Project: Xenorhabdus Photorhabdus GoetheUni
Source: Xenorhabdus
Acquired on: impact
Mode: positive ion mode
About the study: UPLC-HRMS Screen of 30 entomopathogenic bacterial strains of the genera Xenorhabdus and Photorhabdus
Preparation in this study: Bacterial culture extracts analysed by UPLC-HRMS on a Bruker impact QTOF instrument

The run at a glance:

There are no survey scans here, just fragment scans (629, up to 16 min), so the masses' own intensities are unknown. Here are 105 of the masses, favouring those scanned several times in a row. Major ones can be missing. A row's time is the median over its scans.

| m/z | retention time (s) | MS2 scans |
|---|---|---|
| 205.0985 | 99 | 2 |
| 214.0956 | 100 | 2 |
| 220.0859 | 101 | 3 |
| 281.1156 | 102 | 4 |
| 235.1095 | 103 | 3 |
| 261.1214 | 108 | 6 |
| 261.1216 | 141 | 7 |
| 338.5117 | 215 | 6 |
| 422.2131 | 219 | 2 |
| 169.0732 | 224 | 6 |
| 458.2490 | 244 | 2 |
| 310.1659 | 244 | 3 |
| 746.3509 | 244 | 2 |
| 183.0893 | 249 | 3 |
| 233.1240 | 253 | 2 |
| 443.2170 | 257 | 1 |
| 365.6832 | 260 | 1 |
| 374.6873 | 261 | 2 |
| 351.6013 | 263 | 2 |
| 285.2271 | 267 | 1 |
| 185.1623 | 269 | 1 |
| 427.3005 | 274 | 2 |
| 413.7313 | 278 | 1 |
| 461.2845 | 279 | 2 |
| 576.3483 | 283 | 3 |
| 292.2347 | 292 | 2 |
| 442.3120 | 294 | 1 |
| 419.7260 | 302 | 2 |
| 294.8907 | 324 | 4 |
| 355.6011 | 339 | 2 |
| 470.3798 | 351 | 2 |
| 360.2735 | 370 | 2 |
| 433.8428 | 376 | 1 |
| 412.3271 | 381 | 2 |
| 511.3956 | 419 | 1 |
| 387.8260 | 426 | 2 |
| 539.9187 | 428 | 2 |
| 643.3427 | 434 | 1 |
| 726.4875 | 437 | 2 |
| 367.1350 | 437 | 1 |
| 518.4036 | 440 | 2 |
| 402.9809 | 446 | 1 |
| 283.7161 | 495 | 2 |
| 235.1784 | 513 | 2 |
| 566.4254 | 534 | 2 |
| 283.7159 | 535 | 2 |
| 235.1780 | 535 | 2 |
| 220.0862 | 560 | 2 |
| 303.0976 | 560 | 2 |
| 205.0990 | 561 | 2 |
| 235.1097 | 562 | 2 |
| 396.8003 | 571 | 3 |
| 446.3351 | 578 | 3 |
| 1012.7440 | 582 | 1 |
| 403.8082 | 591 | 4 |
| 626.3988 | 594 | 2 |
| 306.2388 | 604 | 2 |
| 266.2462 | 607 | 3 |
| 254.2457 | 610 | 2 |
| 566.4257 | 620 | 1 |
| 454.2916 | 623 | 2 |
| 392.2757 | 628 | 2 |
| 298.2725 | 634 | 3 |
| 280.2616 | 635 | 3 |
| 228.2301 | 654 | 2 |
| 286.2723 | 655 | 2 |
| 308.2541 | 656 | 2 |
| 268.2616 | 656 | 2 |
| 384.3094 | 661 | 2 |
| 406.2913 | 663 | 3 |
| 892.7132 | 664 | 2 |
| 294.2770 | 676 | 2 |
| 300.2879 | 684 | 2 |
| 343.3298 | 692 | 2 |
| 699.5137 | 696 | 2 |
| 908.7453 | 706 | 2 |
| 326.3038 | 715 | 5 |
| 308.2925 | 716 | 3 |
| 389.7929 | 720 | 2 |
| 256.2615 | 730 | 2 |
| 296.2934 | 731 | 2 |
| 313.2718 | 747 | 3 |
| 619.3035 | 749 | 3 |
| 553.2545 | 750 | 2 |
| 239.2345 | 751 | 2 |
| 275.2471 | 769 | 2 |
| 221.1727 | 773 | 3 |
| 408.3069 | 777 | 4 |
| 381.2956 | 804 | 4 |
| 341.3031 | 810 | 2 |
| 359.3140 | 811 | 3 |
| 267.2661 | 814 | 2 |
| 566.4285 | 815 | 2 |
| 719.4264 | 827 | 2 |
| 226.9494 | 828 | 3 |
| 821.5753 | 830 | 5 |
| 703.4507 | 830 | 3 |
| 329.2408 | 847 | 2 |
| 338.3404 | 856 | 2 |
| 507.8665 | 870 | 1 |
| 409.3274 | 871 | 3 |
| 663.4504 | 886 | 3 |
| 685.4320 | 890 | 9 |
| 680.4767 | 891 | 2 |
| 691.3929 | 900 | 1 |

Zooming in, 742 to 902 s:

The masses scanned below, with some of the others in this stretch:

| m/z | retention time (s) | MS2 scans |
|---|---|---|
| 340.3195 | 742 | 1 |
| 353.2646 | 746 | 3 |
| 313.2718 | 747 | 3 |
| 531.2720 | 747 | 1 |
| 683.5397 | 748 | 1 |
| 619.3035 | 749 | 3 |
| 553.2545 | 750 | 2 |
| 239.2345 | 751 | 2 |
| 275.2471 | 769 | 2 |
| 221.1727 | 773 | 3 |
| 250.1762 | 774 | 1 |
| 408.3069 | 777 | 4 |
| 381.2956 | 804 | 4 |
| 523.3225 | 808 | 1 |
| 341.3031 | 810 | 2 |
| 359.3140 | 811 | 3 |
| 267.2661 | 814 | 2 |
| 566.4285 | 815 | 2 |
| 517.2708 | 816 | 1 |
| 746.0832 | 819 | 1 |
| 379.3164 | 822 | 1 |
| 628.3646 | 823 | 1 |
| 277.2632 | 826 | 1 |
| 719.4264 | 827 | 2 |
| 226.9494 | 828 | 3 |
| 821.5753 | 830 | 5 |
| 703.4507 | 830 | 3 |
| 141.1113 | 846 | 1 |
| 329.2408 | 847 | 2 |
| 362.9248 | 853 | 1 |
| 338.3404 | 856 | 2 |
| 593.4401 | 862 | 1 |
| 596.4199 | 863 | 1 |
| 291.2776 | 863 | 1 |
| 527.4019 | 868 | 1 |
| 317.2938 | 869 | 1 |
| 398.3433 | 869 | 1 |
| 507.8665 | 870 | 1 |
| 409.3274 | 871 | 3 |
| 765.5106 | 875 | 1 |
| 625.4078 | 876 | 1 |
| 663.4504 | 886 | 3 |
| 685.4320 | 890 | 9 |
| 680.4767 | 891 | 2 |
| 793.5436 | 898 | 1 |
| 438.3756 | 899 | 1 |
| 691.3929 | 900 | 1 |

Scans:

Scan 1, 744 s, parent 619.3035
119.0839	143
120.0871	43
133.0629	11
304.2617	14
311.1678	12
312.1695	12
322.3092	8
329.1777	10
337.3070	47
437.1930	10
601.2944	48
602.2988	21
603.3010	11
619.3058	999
Precursor loses H2O to 601.2944. Tentative formulas, best first: C28H47N2O13+ 0.17. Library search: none.

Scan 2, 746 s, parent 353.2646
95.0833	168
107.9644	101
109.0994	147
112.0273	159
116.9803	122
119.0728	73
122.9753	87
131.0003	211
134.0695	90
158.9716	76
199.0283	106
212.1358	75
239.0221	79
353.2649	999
Composition C19H38NaO4+; not identified further. This ion alone may not settle the call.

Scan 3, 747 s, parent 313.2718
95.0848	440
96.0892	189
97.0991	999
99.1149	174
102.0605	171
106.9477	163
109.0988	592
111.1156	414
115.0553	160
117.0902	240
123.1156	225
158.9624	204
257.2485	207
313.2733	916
Best ion formula, uncertain: C19H37O3+.
Fragment ions: m/z 95.0848 C7H11+; m/z 97.0991 C7H13+; m/z 99.1149 C7H15+; m/z 109.0988 C8H13+; m/z 111.1156 C8H15+; m/z 117.0902 C6H13O2+ loss of C13H24O; m/z 123.1156 C9H15+ loss of C10H22O3; m/z 313.2733 precursor

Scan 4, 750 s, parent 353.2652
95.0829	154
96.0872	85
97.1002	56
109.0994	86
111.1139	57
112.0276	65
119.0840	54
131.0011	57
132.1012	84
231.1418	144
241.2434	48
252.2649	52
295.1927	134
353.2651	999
Composition C19H38NaO4+; not identified further. This ion alone may not settle the call.

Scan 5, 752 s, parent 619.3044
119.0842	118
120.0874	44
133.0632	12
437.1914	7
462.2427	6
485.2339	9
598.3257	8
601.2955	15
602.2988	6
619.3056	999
Precursor loses H2O to 601.2955. Tentative formulas, best first: C28H47N2O13+ 0.16. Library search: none.

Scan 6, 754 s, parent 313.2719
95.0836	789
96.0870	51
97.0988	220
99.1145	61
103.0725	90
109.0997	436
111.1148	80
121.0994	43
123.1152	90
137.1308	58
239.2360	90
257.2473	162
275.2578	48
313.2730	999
Probably MG 16:0, C19H38O4, as [M+H-H2O]+.
Fragment ions: m/z 95.0836 C7H11+; m/z 97.0988 C7H13+; m/z 99.1145 C7H15+; m/z 109.0997 C8H13+; m/z 111.1148 C8H15+; m/z 121.0994 C9H13+; m/z 123.1152 C9H15+ loss of C10H22O3; m/z 137.1308 C10H17+ loss of C9H20O3; m/z 239.2360 C16H31O+ loss of C3H6O2; m/z 257.2473 C16H33O2+ loss of C3H4O; m/z 275.2578 C16H35O3+ loss of C3H2; m/z 313.2730 precursor

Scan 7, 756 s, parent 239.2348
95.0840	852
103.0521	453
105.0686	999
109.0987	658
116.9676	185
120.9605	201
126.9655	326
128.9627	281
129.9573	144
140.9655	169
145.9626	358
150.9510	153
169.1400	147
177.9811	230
Best ion formula, uncertain: C16H31O+. Some main peaks are unassigned, so the spectrum may be mixed.

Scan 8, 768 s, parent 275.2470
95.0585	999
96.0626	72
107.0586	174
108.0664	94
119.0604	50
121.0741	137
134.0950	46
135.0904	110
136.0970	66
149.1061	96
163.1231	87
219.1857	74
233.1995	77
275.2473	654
Best ion formula, uncertain: C18H31N2+. The call may need more than this one scan.
Fragment ions: m/z 95.0585 C5H7N2+ loss of C13H24; m/z 107.0586 C6H7N2+ loss of C12H24; m/z 119.0604 C7H7N2+ loss of C11H24; m/z 121.0741 C7H9N2+ loss of C11H22; m/z 134.0950 C9H12N+ loss of C9H19N; m/z 135.0904 C8H11N2+ loss of C10H20; m/z 149.1061 C9H13N2+ loss of C9H18; m/z 163.1231 C10H15N2+ loss of C8H16; m/z 219.1857 C14H23N2+ loss of C4H8; m/z 233.1995 C15H25N2+ loss of C3H6; m/z 275.2473 precursor

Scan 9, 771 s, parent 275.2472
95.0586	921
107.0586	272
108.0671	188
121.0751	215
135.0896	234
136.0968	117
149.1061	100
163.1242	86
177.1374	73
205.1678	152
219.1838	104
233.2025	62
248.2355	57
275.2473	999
Best ion formula, uncertain: C18H31N2+. This scan alone may not settle the call.
Fragment ions: m/z 95.0586 C5H7N2+ loss of C13H24; m/z 107.0586 C6H7N2+ loss of C12H24; m/z 121.0751 C7H9N2+ loss of C11H22; m/z 135.0896 C8H11N2+ loss of C10H20; m/z 149.1061 C9H13N2+ loss of C9H18; m/z 177.1374 C11H17N2+ loss of C7H14; m/z 205.1678 C13H21N2+ loss of C5H10; m/z 219.1838 C14H23N2+ loss of C4H8; m/z 248.2355 C17H30N+ loss of HCN; m/z 275.2473 precursor

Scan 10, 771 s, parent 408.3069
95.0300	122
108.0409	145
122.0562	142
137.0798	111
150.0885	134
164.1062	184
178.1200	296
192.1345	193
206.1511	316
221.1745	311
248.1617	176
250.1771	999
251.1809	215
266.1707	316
Tentative formulas, best first: C24H42NO4+ 0.40. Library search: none.

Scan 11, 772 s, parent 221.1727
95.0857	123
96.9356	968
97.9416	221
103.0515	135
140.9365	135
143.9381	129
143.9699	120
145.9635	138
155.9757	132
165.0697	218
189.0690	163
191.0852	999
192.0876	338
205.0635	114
Formula: undetermined. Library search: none.

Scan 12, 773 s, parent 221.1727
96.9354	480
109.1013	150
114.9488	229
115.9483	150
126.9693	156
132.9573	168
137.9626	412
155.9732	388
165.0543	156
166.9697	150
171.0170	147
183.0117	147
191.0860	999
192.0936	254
Formula: undetermined. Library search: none.

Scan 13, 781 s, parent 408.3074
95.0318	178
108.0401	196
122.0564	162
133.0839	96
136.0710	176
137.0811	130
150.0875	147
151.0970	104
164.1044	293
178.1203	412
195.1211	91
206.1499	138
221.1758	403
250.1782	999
Tentative formulas, best first: C24H42NO4+ 0.54. Assuming C24H42NO4+: fragment formulas: 250.1782 C15H24NO2+, 178.1203 C11H16NO+, 164.1044 C10H14NO+, 137.0811 C5H13O4+, 95.0318 C2H7O4+. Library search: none.

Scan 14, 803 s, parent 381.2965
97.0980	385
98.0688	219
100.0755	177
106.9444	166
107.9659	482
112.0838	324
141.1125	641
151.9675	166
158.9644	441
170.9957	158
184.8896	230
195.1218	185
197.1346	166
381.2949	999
Best ion formula, uncertain: C21H42NaO4+. This ion alone may not settle the call. Some main peaks are unassigned, so the spectrum may be mixed.

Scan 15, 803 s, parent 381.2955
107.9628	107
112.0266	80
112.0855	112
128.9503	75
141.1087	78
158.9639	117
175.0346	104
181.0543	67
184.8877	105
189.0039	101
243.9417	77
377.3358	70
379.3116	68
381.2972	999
Best ion formula, uncertain: C21H42NaO4+. This ion alone may not settle the call.

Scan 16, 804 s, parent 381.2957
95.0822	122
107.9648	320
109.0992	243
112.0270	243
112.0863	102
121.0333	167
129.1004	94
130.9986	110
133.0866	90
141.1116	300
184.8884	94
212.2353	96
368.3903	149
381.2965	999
Formula: undetermined. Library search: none.

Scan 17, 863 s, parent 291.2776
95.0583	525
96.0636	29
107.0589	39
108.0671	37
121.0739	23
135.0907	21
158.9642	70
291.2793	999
Tentative formulas, best first: C19H35N2+ 0.81. Top candidate: [M+H]+ of C19H34N2. Assuming C19H35N2+: assigned ions: 135.0907 C8H11N2+, 121.0739 C7H9N2+, 107.0589 C6H7N2+, 95.0583 C5H7N2+. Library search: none.

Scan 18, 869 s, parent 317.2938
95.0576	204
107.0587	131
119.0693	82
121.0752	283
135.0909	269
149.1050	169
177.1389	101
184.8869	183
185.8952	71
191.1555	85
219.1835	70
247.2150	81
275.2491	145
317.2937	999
Tentative formulas, best first: C21H37N2+ 0.31. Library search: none.

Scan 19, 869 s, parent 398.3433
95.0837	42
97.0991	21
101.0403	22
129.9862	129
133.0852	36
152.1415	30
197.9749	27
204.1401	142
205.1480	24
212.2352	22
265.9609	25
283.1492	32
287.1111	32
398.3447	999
By mass alone: 97.0991 C7H13+. Formula: undetermined. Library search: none.

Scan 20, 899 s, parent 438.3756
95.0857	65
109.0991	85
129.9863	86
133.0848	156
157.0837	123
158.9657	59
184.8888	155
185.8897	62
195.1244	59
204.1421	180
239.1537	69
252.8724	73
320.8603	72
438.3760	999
By mass alone: 95.0857 C7H11+. Formula: undetermined. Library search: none.

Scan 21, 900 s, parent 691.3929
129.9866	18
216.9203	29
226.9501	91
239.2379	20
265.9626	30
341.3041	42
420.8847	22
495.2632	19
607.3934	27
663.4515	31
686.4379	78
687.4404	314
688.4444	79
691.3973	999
Best ion formula, uncertain: C40H60KO7+. This ion alone may not settle the call.

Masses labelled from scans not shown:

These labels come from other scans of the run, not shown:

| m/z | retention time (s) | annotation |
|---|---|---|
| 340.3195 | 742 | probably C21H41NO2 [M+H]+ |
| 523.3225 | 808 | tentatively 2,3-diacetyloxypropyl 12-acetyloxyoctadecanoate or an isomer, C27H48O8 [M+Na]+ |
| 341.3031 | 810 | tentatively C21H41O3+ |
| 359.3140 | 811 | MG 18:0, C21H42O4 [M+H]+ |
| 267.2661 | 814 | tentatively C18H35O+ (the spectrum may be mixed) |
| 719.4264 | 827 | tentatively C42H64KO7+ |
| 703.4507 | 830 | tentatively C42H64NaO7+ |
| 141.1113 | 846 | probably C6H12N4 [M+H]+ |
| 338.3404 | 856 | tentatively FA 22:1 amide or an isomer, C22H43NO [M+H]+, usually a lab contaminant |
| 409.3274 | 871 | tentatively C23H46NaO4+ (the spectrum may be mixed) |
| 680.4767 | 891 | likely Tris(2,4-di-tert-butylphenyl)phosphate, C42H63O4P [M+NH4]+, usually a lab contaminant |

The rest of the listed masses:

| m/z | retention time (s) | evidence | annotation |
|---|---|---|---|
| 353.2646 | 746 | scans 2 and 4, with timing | probably [M+Na]+ of the molecule that gives 313.2718 (likely MG 16:0) |
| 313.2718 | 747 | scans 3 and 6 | likely MG 16:0, C19H38O4 [M+H-H2O]+ |
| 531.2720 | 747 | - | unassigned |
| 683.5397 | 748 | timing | probably [2M+Na]+ of the molecule that gives 313.2718 (likely MG 16:0) |
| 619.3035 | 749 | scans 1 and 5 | unassigned |
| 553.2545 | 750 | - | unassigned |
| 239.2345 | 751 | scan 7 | tentatively C16H31O+ (the spectrum may be mixed) |
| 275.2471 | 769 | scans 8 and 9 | tentatively C18H31N2+ |
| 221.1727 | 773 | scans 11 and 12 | unassigned |
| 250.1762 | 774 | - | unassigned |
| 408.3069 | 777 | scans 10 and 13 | unassigned |
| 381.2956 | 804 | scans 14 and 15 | tentatively C21H42NaO4+ (the spectrum may be mixed) |
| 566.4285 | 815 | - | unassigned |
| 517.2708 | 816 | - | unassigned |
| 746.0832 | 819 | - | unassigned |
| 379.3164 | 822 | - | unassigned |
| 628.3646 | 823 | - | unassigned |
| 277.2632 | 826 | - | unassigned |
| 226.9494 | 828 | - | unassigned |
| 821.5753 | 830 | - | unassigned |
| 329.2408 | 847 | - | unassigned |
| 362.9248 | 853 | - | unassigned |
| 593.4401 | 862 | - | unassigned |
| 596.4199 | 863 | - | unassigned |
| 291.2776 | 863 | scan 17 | unassigned |
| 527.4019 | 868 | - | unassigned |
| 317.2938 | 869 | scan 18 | unassigned |
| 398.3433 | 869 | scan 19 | unassigned |
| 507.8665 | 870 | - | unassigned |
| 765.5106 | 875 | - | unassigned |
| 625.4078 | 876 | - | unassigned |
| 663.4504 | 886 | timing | probably [M+H]+ of the molecule that gives 680.4767 (likely Tris(2,4-di-tert-butylphenyl)phosphate), usually a lab contaminant |
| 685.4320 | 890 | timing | probably [M+Na]+ of the molecule that gives 680.4767 (likely Tris(2,4-di-tert-butylphenyl)phosphate), usually a lab contaminant |
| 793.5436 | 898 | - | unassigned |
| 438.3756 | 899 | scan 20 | unassigned |
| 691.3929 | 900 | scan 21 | tentatively C40H60KO7+ |

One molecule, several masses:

- At 747 s, 3 masses probably come from one molecule, likely MG 16:0 (C19H38O4): 313.2718 [M+H-H2O]+, 353.2646 [M+Na]+ and 683.5397 [2M+Na]+.
- At 891 s, 3 masses probably come from one molecule, likely Tris(2,4-di-tert-butylphenyl)phosphate (C42H63O4P), usually a lab contaminant: 680.4767 [M+NH4]+, 663.4504 [M+H]+ and 685.4320 [M+Na]+.